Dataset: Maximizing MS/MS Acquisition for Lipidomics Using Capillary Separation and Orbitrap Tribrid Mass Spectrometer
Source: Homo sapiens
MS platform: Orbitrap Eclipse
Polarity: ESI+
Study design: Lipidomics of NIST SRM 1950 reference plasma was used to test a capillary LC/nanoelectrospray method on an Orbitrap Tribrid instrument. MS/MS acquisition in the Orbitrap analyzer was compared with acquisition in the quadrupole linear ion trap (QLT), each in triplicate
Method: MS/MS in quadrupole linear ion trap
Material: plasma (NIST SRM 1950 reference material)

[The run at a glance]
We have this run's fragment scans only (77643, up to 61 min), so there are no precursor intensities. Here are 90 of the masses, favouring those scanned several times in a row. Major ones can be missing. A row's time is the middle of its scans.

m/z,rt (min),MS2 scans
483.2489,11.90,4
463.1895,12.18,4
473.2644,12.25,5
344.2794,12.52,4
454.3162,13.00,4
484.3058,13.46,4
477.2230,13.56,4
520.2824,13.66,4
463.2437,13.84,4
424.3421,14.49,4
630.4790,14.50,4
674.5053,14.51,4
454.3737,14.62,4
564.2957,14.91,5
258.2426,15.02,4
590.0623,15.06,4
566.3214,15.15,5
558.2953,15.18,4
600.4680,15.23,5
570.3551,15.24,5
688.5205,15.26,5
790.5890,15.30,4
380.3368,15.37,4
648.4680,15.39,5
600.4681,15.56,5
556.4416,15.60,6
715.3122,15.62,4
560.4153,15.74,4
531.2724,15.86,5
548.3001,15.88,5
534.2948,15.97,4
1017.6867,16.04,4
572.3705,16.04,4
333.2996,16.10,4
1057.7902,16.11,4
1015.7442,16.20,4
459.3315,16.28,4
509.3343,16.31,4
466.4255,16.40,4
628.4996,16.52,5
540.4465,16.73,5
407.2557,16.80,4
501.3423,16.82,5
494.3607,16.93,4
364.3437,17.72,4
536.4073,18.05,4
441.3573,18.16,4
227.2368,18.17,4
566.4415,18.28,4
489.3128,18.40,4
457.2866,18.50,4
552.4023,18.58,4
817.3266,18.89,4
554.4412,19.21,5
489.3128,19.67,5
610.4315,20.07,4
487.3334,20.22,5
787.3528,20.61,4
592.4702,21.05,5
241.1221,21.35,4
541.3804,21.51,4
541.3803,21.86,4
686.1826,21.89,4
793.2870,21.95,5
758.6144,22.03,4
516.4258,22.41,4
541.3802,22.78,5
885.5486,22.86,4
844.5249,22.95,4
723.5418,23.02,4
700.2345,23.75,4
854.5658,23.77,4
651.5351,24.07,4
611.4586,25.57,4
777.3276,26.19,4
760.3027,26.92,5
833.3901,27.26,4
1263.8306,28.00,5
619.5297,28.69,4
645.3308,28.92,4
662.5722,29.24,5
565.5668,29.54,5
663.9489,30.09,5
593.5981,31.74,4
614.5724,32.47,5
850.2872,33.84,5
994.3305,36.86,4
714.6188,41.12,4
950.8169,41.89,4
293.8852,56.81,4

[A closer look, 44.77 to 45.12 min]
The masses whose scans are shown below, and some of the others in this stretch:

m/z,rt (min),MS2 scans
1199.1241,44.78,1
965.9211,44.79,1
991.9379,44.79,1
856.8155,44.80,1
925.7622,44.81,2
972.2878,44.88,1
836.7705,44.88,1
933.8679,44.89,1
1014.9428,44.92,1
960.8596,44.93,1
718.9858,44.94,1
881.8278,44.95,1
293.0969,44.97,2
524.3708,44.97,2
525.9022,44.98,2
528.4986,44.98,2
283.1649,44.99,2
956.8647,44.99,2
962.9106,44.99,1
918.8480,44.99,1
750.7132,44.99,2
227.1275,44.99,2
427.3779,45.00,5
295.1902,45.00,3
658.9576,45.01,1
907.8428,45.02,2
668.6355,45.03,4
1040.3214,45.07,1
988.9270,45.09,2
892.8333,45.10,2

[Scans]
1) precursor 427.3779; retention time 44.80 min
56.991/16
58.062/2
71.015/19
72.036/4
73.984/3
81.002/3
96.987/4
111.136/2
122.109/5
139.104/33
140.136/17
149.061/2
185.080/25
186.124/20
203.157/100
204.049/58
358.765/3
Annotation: The ion is C26H51O4+. This scan alone may not settle the call. Some main peaks are unassigned, so the spectrum may be mixed.

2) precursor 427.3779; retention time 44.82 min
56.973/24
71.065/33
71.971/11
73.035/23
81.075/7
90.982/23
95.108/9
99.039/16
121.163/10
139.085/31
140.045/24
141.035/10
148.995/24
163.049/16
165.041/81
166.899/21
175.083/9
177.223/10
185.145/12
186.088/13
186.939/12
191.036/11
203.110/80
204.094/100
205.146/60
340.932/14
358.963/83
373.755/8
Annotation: The ion is C26H51O4+. This scan alone may not settle the call. Some main peaks are unassigned, so the spectrum may be mixed.

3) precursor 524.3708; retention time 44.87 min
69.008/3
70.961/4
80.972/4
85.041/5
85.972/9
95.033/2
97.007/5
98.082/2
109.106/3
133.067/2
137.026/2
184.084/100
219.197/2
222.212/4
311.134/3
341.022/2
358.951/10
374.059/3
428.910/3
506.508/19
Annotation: The ion is C26H55NO7P+. This scan alone may not settle the call. Some main peaks are unassigned, so the spectrum may be mixed.

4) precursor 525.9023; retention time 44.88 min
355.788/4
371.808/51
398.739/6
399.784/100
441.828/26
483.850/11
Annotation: Likely inorganic or metal-containing ion. Confidence 0.65.

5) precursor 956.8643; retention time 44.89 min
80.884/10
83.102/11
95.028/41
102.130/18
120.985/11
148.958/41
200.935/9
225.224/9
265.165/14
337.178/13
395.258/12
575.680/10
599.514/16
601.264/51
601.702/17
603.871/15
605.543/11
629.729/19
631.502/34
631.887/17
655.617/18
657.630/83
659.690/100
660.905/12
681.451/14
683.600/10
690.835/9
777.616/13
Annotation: The ion is C61H114NO6+.

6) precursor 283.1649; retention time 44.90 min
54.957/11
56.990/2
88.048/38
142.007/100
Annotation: Best ion formula, uncertain: C14H23N2O4+. This scan alone may not settle the call. Some main peaks are unassigned, so the spectrum may be mixed.

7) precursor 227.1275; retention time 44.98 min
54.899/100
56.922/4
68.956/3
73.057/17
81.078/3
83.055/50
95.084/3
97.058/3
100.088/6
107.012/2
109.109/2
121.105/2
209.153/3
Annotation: Best ion formula, uncertain: C12H19O4+. This scan alone may not settle the call. Some main peaks are unassigned, so the spectrum may be mixed.

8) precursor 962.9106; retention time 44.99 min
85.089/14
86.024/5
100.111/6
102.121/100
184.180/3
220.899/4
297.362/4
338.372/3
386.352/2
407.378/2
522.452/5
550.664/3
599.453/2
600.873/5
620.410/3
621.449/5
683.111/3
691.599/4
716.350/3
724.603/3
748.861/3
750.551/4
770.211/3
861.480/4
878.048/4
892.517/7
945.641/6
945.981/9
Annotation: Best ion formula, uncertain: C61H120NO6+. Some main peaks are unassigned, so the spectrum may be mixed.

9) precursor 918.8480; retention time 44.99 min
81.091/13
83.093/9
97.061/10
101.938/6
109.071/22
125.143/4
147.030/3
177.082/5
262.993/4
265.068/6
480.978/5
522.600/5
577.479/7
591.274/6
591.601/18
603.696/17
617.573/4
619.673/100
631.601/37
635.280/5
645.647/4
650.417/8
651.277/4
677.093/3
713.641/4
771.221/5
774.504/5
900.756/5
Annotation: Best ion formula, uncertain: C58H112NO6+.
Peak formulas, by exact mass:
577.479 C36H65O5+
619.673 C43H87O+
631.601 C42H79O3+

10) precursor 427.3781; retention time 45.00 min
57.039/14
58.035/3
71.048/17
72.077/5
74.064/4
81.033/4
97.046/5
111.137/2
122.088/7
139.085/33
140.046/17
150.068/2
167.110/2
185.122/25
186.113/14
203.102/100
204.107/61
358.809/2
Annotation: Best ion formula, uncertain: C26H51O4+. Some main peaks are unassigned, so the spectrum may be mixed.

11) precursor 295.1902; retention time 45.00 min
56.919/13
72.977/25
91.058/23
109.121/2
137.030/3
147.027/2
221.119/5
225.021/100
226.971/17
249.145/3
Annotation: Likely siloxane background ion. This scan alone may not settle the call. Confidence 0.93.

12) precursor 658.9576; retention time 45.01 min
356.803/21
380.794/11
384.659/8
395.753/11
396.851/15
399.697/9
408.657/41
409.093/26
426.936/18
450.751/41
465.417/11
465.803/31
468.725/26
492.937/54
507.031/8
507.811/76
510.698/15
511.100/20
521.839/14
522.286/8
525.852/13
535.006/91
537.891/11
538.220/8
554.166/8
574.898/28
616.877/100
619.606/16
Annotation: Likely inorganic or metal-containing ion. Confidence 0.65.

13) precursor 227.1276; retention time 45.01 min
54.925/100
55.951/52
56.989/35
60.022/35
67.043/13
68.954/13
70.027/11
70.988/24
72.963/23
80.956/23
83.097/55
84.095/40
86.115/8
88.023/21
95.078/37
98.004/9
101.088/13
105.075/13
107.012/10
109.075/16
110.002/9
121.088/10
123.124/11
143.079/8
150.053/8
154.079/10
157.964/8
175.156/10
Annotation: The ion is C12H19O4+. This scan alone may not settle the call. Some main peaks are unassigned, so the spectrum may be mixed.

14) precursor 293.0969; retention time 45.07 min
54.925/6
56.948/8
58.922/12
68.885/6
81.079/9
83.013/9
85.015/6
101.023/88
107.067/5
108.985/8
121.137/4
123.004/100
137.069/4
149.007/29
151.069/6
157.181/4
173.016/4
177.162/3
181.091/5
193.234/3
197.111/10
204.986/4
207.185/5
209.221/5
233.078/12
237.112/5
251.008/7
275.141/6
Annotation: Formula: undetermined. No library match.

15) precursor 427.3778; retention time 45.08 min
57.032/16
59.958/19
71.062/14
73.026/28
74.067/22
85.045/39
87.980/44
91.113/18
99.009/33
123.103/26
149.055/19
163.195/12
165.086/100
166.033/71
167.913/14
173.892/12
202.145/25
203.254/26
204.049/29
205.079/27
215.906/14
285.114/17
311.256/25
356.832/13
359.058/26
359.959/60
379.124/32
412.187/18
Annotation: The ion is C26H51O4+. This scan alone may not settle the call. Some main peaks are unassigned, so the spectrum may be mixed.

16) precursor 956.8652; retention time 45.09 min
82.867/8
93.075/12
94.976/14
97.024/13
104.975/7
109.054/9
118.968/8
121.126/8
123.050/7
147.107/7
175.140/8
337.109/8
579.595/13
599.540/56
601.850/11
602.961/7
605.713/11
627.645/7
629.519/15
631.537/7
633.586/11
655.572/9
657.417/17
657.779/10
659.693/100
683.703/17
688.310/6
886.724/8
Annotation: The ion is C61H114NO6+. Confidence 0.96.
Peak formulas, by exact mass:
599.540 C40H71O3+
683.703 C48H91O+

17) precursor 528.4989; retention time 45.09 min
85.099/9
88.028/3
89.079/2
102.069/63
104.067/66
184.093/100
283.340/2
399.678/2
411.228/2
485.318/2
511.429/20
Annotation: Best ion formula, uncertain: C32H66NO4+. Some main peaks are unassigned, so the spectrum may be mixed.

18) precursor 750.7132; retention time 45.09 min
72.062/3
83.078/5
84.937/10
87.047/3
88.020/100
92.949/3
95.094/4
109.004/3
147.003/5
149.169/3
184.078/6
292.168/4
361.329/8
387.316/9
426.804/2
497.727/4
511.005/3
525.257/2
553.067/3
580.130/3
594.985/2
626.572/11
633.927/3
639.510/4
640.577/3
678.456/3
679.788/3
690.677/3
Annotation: Best ion formula, uncertain: C51H92NO2+. This scan alone may not settle the call. Some main peaks are unassigned, so the spectrum may be mixed.

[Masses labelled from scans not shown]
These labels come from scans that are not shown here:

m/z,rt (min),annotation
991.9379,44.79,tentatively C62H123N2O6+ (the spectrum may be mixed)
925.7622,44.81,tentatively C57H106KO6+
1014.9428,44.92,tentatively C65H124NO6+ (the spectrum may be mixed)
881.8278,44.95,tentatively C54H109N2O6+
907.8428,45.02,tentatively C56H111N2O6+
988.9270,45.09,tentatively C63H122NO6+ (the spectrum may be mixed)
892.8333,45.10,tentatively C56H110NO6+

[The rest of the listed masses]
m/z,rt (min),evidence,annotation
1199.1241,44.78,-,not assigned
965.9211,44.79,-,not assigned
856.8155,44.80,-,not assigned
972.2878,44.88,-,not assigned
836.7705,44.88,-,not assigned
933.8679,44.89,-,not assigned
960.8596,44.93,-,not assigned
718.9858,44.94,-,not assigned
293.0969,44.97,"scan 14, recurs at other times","not assigned (perhaps background, or a peak's tail)"
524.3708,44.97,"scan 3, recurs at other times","probably C26H55NO7P+ (the spectrum may be mixed) (perhaps background, or a peak's tail)"
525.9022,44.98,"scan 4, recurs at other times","probably an inorganic or metal-containing ion (perhaps background, or a peak's tail)"
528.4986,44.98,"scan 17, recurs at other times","tentatively C32H66NO4+ (the spectrum may be mixed) (perhaps background, or a peak's tail)"
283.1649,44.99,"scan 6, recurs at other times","tentatively C14H23N2O4+ (the spectrum may be mixed) (perhaps background, or a peak's tail)"
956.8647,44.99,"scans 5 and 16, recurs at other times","probably C61H114NO6+ (perhaps background, or a peak's tail)"
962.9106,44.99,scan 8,tentatively C61H120NO6+ (the spectrum may be mixed)
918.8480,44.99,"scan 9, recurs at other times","tentatively C58H112NO6+ (perhaps background, or a peak's tail)"
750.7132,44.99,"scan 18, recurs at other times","tentatively C51H92NO2+ (the spectrum may be mixed) (perhaps background, or a peak's tail)"
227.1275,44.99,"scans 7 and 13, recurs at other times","tentatively C12H19O4+ (the spectrum may be mixed) (perhaps background, or a peak's tail)"
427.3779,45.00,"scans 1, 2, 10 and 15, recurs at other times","probably C26H51O4+ (the spectrum may be mixed) (perhaps background, or a peak's tail)"
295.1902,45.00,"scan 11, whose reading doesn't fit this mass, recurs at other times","not assigned (perhaps background, or a peak's tail)"
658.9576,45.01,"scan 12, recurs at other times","probably an inorganic or metal-containing ion (perhaps background, or a peak's tail)"
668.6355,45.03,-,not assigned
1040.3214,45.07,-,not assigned